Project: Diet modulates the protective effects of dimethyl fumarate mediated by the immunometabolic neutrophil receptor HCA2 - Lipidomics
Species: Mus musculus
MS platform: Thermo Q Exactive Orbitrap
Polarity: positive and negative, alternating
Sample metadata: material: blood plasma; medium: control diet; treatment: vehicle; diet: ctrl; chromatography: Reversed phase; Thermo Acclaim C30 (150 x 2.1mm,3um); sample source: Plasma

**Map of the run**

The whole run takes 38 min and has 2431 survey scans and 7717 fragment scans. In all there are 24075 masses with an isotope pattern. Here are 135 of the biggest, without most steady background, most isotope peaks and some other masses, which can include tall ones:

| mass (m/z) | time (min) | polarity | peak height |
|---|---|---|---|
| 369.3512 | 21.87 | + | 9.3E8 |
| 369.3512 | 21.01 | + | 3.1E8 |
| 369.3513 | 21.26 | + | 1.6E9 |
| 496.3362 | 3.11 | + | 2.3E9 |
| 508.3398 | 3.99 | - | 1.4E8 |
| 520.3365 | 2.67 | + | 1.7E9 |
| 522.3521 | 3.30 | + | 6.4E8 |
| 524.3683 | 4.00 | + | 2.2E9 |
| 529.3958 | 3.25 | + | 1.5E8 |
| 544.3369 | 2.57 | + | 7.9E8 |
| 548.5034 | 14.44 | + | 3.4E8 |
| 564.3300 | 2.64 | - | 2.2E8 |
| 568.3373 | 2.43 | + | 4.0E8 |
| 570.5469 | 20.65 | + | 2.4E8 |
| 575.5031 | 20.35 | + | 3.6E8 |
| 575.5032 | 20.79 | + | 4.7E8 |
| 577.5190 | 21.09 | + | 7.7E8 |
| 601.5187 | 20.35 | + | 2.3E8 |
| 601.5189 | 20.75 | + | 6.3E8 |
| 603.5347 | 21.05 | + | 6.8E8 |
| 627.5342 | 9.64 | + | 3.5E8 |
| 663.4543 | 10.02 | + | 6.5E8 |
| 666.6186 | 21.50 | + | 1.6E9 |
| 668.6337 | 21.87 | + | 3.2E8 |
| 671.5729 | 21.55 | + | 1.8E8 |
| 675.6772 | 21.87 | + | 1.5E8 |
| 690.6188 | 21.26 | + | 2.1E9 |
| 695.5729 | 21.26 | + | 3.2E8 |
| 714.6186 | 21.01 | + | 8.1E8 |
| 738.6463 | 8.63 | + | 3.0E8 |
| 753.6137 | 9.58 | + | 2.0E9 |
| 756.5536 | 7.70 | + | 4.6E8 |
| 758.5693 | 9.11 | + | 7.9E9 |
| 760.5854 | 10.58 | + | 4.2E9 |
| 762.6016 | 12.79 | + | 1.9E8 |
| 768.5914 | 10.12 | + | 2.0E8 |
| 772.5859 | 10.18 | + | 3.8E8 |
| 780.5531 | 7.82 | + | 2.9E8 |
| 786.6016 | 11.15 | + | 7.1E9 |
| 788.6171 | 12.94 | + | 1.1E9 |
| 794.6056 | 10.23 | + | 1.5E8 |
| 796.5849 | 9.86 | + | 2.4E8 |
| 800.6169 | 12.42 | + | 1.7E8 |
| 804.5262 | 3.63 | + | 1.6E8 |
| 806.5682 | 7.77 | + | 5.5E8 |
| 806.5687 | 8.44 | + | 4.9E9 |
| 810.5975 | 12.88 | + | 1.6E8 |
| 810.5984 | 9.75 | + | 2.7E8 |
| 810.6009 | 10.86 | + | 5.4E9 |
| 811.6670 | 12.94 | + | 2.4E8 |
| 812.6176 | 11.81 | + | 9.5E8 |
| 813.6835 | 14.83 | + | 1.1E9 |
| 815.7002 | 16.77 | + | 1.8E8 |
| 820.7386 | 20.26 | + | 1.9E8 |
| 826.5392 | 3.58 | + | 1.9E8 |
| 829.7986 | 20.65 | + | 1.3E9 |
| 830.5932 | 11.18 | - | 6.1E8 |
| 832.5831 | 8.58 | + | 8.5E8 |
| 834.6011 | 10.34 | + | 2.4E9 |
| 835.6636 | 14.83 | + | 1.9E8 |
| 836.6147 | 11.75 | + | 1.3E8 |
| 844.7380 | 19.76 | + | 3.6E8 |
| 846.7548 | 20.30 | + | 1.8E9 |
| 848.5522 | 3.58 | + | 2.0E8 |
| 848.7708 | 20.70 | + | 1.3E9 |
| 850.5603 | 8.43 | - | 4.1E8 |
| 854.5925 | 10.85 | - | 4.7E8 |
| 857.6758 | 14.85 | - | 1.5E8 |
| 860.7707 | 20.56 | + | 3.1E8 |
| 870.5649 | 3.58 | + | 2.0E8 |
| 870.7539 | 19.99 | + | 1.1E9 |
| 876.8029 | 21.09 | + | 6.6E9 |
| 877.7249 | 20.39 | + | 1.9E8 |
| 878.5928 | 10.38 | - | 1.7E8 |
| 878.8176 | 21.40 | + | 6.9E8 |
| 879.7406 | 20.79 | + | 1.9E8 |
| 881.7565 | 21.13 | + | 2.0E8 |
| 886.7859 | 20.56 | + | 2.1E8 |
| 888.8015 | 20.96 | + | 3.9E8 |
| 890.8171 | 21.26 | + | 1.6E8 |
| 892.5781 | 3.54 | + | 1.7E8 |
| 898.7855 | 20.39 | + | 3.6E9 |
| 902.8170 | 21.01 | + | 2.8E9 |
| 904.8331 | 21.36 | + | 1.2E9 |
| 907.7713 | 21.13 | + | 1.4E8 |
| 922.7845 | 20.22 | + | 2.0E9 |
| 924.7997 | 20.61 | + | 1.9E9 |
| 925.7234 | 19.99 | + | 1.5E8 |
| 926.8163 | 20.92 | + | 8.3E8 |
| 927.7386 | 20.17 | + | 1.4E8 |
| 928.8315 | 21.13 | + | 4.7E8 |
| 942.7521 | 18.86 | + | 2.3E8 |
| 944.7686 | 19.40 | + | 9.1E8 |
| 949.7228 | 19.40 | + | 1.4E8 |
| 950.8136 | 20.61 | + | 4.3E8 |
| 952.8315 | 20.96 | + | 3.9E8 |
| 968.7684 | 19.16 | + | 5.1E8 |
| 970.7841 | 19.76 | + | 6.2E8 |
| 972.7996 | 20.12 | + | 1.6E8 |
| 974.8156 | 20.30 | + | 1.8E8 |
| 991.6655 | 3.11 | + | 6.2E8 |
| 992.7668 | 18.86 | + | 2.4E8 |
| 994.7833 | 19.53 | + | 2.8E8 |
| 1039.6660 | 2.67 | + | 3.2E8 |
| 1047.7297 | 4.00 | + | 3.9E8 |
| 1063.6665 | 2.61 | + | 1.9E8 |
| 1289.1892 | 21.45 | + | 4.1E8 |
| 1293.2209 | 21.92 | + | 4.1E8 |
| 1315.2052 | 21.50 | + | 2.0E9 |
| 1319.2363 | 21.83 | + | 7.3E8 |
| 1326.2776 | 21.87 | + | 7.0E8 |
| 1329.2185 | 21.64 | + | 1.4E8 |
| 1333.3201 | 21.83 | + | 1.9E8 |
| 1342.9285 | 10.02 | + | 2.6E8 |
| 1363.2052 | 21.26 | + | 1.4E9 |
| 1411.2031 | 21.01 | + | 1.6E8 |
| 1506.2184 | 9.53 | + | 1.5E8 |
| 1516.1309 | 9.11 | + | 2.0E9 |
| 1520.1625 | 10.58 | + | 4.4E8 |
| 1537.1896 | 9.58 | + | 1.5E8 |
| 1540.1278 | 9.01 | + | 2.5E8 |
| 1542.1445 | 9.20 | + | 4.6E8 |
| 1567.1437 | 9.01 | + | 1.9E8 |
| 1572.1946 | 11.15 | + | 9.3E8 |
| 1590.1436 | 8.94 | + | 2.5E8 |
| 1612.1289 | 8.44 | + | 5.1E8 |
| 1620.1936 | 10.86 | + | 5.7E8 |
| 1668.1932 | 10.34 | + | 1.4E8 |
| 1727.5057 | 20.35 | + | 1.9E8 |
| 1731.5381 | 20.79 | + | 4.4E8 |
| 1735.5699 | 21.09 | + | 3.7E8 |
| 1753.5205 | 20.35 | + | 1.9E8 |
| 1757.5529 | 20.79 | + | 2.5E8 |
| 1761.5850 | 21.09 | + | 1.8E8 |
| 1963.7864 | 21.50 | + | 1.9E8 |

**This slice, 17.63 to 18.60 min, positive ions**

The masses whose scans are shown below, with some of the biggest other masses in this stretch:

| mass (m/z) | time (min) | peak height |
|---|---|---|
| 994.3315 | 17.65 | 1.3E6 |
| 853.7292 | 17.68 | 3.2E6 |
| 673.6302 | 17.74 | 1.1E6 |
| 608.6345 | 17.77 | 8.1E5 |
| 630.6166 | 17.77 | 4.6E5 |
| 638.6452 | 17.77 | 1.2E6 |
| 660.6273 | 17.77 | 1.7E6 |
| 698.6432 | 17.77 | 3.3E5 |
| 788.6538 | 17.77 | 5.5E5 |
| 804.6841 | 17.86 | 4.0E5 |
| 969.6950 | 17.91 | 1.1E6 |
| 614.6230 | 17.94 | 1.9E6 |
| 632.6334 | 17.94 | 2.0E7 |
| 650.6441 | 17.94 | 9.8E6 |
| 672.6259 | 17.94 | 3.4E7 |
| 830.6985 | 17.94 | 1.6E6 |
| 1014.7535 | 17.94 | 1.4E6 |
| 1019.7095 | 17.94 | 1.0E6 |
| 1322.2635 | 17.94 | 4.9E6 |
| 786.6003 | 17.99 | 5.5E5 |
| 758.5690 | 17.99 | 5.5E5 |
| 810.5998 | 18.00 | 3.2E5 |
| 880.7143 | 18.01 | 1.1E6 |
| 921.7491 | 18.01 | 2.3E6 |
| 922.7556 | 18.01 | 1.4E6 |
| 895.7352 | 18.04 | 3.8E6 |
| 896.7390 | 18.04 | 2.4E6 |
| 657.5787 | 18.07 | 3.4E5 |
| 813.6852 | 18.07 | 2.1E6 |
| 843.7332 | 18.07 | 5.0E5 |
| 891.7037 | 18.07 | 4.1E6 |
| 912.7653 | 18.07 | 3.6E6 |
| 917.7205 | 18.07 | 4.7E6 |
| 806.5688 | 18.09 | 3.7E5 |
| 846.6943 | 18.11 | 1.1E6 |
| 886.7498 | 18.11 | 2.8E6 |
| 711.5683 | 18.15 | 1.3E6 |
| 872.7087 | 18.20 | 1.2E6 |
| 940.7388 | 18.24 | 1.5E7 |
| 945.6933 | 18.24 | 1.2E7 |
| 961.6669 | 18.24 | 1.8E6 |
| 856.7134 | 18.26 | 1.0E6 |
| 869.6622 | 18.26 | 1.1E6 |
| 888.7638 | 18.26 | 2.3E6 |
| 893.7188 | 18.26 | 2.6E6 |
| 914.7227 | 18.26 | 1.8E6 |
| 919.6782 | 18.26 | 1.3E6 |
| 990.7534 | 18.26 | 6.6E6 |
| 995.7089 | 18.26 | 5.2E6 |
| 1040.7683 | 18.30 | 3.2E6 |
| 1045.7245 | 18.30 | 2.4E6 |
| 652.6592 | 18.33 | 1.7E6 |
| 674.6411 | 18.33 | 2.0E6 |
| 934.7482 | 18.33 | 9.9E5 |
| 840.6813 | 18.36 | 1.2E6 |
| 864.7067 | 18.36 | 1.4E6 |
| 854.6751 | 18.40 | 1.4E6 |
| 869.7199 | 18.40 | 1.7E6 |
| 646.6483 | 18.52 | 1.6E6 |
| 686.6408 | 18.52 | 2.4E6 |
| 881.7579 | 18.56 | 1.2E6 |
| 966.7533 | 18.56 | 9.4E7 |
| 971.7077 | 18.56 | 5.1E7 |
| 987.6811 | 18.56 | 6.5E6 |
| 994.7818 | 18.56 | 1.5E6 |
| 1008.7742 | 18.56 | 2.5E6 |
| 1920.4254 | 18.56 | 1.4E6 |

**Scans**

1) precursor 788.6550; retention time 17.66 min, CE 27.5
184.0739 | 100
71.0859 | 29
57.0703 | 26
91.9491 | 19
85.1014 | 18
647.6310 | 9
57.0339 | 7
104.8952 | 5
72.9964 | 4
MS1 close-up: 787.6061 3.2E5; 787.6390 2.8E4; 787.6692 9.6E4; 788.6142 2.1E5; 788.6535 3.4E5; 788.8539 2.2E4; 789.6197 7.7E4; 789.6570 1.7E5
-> The ion is best explained as C45H91NO7P+.
Peak assignments:
  57.0339: C3H5O+
  57.0703: C4H9+
  71.0859: C5H11+
  85.1014: C6H13+
  184.0739: C5H15NO4P+

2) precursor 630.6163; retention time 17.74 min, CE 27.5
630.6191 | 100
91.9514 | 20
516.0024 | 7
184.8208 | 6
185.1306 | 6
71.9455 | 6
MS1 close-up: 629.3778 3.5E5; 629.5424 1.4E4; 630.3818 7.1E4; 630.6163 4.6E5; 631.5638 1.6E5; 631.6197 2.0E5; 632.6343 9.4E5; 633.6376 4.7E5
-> Ion formula C40H81NNaO2+; adduct and structure open. Another ion of the same compound would help confirm this.

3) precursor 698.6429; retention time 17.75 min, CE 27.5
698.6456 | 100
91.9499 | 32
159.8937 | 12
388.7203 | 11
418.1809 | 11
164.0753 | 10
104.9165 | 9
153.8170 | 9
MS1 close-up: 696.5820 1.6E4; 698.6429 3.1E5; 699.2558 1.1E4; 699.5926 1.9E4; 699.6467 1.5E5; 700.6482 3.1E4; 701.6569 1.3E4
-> Reads as inorganic or metal-containing ion.

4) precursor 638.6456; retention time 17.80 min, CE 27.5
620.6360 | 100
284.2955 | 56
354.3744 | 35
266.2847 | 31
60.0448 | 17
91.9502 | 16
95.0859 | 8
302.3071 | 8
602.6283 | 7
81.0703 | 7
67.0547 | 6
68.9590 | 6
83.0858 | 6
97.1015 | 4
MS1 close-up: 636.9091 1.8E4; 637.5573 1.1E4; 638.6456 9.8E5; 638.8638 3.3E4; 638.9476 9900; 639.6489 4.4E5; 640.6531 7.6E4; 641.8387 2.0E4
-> Likely the lipid Cer 41:0;O2 (C41H83NO3, [M+H]+).
Peak assignments:
  60.0448: C2H6NO+
  67.0547: C5H7+
  81.0703: C6H9+
  83.0858: C6H11+
  95.0859: C7H11+
  97.1015: C7H13+
  266.2847: C18H36N+
  284.2955: C18H38NO+
  302.3071: C18H40NO2+
  354.3744: C23H48NO+
  602.6283: C41H80NO+ (loss of 2 H2O)
  620.6360: C41H82NO2+ (loss of H2O)

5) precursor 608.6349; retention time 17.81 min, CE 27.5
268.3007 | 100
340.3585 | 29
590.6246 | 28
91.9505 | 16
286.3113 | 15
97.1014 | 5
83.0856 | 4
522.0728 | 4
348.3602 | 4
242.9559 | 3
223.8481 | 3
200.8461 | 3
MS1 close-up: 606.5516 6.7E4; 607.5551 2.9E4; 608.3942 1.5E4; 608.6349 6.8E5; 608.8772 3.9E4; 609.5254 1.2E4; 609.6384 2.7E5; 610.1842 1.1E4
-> Ion C40H82NO2+, likely [M+H]+ of C40H81NO2; structure open. Likely class: Fatty Acyls.
Peak assignments:
  83.0856: C6H11+
  97.1014: C7H13+
  268.3007: C18H38N+
  286.3113: C18H40NO+
  340.3585: C22H46NO+
  590.6246: C40H80NO+ (loss of H2O)

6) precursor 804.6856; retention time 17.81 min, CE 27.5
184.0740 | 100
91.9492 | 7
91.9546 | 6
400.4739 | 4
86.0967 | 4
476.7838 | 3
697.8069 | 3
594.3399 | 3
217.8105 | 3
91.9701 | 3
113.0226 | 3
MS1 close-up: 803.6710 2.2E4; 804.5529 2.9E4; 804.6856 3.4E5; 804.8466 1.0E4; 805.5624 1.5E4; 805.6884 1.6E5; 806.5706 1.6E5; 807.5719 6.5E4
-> Lipid: PC O-38:0 (C46H94NO7P, [M+H]+).
Peak assignments:
  184.0740: C5H15NO4P+

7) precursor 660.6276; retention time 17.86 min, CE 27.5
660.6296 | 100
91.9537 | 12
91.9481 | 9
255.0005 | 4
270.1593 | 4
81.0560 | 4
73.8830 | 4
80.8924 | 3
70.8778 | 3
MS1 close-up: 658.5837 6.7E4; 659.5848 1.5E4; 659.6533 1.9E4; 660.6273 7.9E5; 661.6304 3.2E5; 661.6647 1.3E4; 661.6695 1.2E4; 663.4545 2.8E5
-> Elutes with scan 4, and together they fit one molecule, C41H83NO3, as [M+H]+ there and [M+Na]+ here. That would make the ion C41H83NNaO3+.

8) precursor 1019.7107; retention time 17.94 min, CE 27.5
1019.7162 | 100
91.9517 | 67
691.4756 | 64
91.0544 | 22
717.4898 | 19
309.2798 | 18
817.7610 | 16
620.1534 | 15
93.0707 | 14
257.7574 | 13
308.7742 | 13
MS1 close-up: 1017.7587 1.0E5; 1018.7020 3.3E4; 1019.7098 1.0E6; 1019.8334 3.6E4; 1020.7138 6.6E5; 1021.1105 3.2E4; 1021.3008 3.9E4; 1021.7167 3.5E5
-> Small ions: 93.0707 C7H9+, 91.0544 C7H7+. No formula scored well. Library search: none.

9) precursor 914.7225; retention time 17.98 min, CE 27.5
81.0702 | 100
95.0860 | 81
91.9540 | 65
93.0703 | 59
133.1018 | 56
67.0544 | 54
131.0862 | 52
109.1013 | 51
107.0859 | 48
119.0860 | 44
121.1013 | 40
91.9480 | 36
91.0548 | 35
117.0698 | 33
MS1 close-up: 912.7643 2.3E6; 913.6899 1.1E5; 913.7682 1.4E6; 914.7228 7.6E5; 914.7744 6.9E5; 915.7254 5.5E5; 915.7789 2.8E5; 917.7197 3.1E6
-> Best ion formula, uncertain: C59H96NO6+.
Peak assignments:
  67.0544: C5H7+
  81.0702: C6H9+
  91.0548: C7H7+
  93.0703: C7H9+
  95.0860: C7H11+
  107.0859: C8H11+
  109.1013: C8H13+
  117.0698: C9H9+
  119.0860: C9H11+
  121.1013: C9H13+
  131.0862: C10H11+
  133.1018: C10H13+

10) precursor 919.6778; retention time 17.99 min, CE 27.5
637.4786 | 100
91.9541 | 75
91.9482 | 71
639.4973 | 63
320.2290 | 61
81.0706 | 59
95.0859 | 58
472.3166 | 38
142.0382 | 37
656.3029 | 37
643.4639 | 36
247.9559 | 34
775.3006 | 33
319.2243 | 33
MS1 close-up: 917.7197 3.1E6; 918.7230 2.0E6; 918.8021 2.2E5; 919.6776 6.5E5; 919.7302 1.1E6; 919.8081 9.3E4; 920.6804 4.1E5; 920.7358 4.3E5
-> Best ion formula, uncertain: C59H92NaO6+. Another ion of the same compound would help confirm this. The spectrum may be mixed.

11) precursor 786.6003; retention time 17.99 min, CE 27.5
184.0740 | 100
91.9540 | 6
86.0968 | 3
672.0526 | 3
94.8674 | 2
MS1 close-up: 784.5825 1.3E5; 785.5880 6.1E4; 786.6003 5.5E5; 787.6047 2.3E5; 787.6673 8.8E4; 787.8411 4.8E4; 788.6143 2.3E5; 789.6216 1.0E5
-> Lipid: PC 36:2 (C44H84NO8P, [M+H]+). Sum composition; the individual chains are not resolved.
Peak assignments:
  184.0740: C5H15NO4P+

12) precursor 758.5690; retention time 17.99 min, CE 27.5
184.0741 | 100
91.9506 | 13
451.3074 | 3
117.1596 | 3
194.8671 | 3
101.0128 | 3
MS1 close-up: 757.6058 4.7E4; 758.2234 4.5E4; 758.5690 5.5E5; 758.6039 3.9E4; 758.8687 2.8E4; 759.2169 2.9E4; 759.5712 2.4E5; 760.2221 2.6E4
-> Level 3: PC 34:2 | C42H80NO8P | [M+H]+.
Peak assignments:
  184.0741: C5H15NO4P+

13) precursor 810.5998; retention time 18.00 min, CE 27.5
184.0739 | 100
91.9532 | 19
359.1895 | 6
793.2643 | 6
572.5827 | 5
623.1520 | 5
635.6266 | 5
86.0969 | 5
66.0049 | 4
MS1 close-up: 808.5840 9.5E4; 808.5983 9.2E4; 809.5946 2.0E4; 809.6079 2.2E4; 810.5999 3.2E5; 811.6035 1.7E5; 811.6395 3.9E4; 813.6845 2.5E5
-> PC 38:4, C46H84NO8P, [M+H]+; phosphatidylcholine by its class-specific fragments.
Peak assignments:
  86.0969: C5H12N+
  184.0739: C5H15NO4P+
  572.5827: C39H74NO+

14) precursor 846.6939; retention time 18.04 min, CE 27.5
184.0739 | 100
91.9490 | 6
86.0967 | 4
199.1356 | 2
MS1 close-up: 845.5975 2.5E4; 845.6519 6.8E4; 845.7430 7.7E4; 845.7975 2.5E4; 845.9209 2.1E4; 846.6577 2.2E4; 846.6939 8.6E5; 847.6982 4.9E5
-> Ion C48H97NO8P+, likely [M+H]+ of C48H96NO8P; structure open. Likely class: Glycerophospholipids.
Peak assignments:
  184.0739: C5H15NO4P+

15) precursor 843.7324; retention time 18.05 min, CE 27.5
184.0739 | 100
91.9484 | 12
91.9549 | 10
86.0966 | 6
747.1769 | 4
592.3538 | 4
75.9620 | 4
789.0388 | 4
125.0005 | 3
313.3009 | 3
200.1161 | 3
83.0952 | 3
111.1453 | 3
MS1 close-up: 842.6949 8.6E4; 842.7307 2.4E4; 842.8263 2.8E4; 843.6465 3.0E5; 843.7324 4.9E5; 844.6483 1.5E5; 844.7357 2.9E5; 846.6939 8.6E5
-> Fragments are those of a sphingomyelin. Mass fits SM 44:1;O2, C49H99N2O6P, as [M+H]+.
Peak assignments:
  86.0966: C5H12N+
  184.0739: C5H15NO4P+

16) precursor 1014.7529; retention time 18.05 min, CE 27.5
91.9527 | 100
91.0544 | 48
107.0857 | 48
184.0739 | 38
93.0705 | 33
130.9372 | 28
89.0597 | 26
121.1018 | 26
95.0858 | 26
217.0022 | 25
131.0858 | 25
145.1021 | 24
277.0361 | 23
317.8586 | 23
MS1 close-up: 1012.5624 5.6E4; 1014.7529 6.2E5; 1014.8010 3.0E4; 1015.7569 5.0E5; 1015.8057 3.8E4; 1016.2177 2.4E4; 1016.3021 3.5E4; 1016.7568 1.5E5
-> Small ions: 145.1021 C11H13+, 131.0858 C10H11+, 121.1018 C9H13+, 107.0857 C8H11+, 95.0858 C7H11+, 93.0705 C7H9+, 91.0544 C7H7+, 89.0597 C4H9O2+. No formula scored well. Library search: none.

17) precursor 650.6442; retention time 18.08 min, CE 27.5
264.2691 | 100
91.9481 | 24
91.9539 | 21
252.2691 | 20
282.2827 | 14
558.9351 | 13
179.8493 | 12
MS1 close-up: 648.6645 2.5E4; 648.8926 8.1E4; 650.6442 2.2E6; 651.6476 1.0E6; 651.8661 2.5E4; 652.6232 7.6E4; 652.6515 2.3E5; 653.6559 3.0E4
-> Cer 18:1;O2/24:0, C42H83NO3, [M+H]+; ceramide by its class-specific fragments. Double-bond positions are not determined.
Peak assignments:
  252.2691: C17H34N+
  264.2691: C18H34N+

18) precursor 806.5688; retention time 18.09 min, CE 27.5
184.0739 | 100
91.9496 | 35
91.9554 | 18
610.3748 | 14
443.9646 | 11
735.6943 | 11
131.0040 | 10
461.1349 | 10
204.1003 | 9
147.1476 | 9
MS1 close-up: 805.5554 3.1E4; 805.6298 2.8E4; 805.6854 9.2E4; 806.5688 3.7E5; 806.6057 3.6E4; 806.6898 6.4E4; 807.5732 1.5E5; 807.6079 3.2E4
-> Level 3: PC 38:6 | C46H80NO8P | [M+H]+.
Peak assignments:
  184.0739: C5H15NO4P+

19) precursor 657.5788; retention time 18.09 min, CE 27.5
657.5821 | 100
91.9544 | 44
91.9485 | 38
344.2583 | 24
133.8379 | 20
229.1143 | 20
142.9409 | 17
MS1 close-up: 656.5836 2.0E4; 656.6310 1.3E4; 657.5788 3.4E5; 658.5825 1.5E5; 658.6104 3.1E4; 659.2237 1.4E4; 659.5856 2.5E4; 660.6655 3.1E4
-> Reads as inorganic or metal-containing ion.

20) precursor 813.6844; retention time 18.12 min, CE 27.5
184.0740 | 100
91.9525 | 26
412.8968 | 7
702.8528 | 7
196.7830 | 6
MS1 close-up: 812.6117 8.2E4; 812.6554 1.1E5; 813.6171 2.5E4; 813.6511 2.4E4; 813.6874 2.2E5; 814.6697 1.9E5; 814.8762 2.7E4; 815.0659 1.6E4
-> SM 42:2;O2, C47H93N2O6P, [M+H]+; sphingomyelin by its class-specific fragments. Only the total of carbons and double bonds is known.
Peak assignments:
  184.0740: C5H15NO4P+

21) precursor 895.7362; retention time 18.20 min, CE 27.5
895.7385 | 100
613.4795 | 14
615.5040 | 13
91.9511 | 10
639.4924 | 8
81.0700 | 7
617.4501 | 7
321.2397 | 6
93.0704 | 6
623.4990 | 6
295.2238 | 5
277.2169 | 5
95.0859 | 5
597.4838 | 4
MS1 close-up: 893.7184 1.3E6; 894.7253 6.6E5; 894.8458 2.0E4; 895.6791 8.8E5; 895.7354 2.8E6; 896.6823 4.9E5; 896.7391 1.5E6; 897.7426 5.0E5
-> Best ion formula, uncertain: C55H100NaO7+.
Peak assignments:
  81.0700: C6H9+
  93.0704: C7H9+
  95.0859: C7H11+
  295.2238: C16H32NaO3+
  321.2397: C18H34NaO3+
  597.4838: C37H66NaO4+
  615.5040: C39H67O5+
  623.4990: C39H68NaO4+
  895.7385: precursor

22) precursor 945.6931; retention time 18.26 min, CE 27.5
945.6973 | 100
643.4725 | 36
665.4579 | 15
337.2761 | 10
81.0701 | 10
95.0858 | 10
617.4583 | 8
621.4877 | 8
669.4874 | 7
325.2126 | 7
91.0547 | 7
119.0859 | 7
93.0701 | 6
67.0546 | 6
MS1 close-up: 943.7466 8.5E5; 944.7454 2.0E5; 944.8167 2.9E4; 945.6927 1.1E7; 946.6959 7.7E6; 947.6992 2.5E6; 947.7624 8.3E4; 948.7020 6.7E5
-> Best ion formula, uncertain: C61H94NaO6+.
Peak assignments:
  67.0546: C5H7+
  81.0701: C6H9+
  91.0547: C7H7+
  93.0701: C7H9+
  95.0858: C7H11+
  119.0859: C9H11+
  325.2126: C20H30NaO2+
  337.2761: C21H37O3+
  945.6973: precursor

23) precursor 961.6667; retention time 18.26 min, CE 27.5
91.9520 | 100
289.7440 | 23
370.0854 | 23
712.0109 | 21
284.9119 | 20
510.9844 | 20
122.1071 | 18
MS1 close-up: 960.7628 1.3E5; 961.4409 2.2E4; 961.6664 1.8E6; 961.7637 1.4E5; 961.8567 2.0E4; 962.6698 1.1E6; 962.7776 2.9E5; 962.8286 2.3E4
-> Comes out with scan 22, and together they fit one molecule, C61H94O6, as [M+Na]+ there and [M+K]+ here. That would make the ion C61H94KO6+.

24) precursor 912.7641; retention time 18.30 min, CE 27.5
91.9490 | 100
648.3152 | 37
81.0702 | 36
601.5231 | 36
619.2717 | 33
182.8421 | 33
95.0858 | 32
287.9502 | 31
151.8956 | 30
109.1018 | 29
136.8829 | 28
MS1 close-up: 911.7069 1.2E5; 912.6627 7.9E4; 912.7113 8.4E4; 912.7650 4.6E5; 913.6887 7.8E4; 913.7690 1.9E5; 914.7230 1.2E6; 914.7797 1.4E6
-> Best ion formula, uncertain: C57H102NO7+. Another ion of the same compound would help confirm this. Some main peaks are unassigned, so the spectrum may be mixed.

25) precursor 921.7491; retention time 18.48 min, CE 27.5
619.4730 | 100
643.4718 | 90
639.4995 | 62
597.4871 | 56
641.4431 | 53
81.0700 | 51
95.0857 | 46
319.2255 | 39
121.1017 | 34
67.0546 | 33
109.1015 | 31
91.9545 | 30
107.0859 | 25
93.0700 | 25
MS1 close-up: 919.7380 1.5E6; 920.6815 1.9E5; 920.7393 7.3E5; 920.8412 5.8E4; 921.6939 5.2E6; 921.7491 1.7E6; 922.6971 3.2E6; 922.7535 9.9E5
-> Best ion formula, uncertain: C57H102NaO7+. The spectrum may be mixed.
Peak assignments:
  67.0546: C5H7+
  81.0700: C6H9+
  93.0700: C7H9+
  95.0857: C7H11+
  107.0859: C8H11+
  109.1015: C8H13+
  121.1017: C9H13+
  619.4730: C39H64NaO4+
  641.4431: C37H62NaO7+

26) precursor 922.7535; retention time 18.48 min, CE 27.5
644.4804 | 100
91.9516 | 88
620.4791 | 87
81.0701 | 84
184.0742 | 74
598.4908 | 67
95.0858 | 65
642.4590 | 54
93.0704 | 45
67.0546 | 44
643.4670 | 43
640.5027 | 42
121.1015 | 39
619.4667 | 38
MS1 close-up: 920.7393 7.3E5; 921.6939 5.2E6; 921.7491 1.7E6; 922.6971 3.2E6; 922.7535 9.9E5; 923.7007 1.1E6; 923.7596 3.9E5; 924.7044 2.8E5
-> Small ions: 121.1015 C9H13+, 95.0858 C7H11+, 93.0704 C7H9+, 81.0701 C6H9+, 67.0546 C5H7+. No formula scored well. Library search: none. The spectrum may be mixed.

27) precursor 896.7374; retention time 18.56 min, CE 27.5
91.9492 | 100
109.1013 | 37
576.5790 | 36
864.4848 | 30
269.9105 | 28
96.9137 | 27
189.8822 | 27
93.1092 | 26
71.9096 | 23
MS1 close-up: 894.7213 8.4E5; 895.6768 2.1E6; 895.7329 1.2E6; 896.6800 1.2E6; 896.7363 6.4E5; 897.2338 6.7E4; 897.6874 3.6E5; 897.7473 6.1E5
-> Best ion formula, uncertain: C55H100NaO7+. The selected precursor is its M+1 isotope peak. The spectrum may be mixed.

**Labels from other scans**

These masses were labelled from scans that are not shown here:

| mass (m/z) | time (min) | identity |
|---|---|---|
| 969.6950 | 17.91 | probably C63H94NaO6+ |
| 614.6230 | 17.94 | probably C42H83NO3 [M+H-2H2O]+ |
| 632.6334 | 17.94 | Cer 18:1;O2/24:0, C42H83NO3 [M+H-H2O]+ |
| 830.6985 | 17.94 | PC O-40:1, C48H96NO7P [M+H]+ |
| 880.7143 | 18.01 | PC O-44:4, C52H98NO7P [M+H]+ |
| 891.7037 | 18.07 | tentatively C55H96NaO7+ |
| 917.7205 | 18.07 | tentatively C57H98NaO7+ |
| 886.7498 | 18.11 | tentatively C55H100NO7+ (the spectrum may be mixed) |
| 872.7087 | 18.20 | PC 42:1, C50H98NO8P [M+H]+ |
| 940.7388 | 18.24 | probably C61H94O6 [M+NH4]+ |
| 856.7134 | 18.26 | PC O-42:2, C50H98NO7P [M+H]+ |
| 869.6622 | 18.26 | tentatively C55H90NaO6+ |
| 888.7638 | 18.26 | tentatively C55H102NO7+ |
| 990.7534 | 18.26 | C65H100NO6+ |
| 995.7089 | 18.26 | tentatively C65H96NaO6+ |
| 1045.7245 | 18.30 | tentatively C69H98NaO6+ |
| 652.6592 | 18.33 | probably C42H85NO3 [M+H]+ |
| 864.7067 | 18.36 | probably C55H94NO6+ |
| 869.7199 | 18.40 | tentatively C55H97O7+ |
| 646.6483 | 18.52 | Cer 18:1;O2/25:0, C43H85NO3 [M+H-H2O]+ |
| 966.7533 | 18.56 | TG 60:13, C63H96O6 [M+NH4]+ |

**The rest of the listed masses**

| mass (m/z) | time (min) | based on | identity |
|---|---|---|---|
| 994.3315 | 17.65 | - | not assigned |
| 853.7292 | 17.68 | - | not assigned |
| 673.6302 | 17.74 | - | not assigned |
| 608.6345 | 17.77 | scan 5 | probably C40H81NO2 [M+H]+ |
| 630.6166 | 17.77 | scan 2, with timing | probably [M+Na]+ of the molecule that gives 608.6345 (C40H81NO2) |
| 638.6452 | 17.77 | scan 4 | likely Cer 41:0;O2, C41H83NO3 [M+H]+ |
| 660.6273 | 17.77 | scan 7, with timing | probably [M+Na]+ of the molecule that gives 638.6452 (likely Cer 41:0;O2) |
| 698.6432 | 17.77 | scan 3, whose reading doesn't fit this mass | not assigned |
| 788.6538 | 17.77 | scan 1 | C45H91NO7P+ |
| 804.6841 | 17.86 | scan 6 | PC O-38:0, C46H94NO7P [M+H]+ |
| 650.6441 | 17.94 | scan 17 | Cer 18:1;O2/24:0, C42H83NO3 [M+H]+ |
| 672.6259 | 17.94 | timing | probably [M+Na]+ of the molecule that gives 650.6441 (Cer 18:1;O2/24:0) |
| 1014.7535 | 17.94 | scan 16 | not assigned |
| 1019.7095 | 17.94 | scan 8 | not assigned |
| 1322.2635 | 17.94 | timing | probably [2M+Na]+ of the molecule that gives 650.6441 (Cer 18:1;O2/24:0) |
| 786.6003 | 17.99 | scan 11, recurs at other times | PC 36:2, C44H84NO8P [M+H]+ (perhaps background, or a peak's tail) |
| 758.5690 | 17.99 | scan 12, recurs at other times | PC 34:2, C42H80NO8P [M+H]+ (perhaps background, or a peak's tail) |
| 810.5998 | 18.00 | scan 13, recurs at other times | PC 38:4, C46H84NO8P [M+H]+ (perhaps background, or a peak's tail) |
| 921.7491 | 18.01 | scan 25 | tentatively C57H102NaO7+ (the spectrum may be mixed) |
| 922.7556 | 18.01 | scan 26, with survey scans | probably an isotope peak of 921.7491 |
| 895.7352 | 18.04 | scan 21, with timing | tentatively C55H100NaO7+, though it may just be [M+H]+ of the molecule that gives 917.7205 (tentatively C57H98O7) |
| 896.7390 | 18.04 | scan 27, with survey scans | probably an isotope peak of 895.7352 |
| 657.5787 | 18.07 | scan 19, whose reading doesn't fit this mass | not assigned |
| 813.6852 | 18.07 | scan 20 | SM 42:2;O2, C47H93N2O6P [M+H]+ |
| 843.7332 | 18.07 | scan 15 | SM 44:1;O2, C49H99N2O6P [M+H]+ |
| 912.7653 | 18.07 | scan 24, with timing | probably [M+NH4]+ of the molecule that gives 917.7205 (tentatively C57H98O7) |
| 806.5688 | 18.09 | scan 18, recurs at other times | PC 38:6, C46H80NO8P [M+H]+ (perhaps background, or a peak's tail) |
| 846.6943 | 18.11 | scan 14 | probably C48H96NO8P [M+H]+ |
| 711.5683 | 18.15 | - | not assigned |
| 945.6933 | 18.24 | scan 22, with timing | probably [M+Na]+ of the molecule that gives 940.7388 (C61H94O6) |
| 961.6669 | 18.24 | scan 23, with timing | probably [M+K]+ of the molecule that gives 940.7388 (C61H94O6) |
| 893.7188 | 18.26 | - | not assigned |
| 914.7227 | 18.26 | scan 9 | tentatively C59H96NO6+ |
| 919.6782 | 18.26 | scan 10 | tentatively C59H92NaO6+ (the spectrum may be mixed) |
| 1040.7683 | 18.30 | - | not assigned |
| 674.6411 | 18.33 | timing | probably [M+Na]+ of the molecule that gives 652.6592 (C42H85NO3) |
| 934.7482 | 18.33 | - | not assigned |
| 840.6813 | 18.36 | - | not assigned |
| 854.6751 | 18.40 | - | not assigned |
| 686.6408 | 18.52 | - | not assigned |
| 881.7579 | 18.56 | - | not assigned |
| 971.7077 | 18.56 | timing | probably [M+Na]+ of the molecule that gives 966.7533 (TG 60:13) |
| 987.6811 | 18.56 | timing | probably [M+K]+ of the molecule that gives 966.7533 (TG 60:13) |
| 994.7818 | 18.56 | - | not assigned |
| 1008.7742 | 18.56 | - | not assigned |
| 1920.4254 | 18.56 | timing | probably [2M+Na]+ of the molecule that gives 966.7533 (TG 60:13) |

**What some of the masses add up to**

- At 17.77 min, 2 masses probably come from one molecule, likely Cer 41:0;O2 (C41H83NO3): 638.6452 [M+H]+ and 660.6273 [M+Na]+.
- At 17.77 min, 2 masses probably come from one molecule, C40H81NO2: 608.6345 [M+H]+ and 630.6166 [M+Na]+.
- At 17.94 min, 3 masses probably come from one molecule, Cer 18:1;O2/24:0 (C42H83NO3): 650.6441 [M+H]+, 672.6259 [M+Na]+ and 1322.2635 [2M+Na]+.
- At 18.07 min, 2 masses probably come from one molecule, C57H98O7: 917.7205 [M+Na]+ and 912.7653 [M+NH4]+.
- At 18.24 min, 3 masses probably come from one molecule, C61H94O6: 940.7388 [M+NH4]+, 945.6933 [M+Na]+ and 961.6669 [M+K]+.
- At 18.33 min, 2 masses probably come from one molecule, C42H85NO3: 652.6592 [M+H]+ and 674.6411 [M+Na]+.
- At 18.56 min, 4 masses probably come from one molecule, TG 60:13 (C63H96O6): 966.7533 [M+NH4]+, 971.7077 [M+Na]+, 987.6811 [M+K]+ and 1920.4254 [2M+Na]+.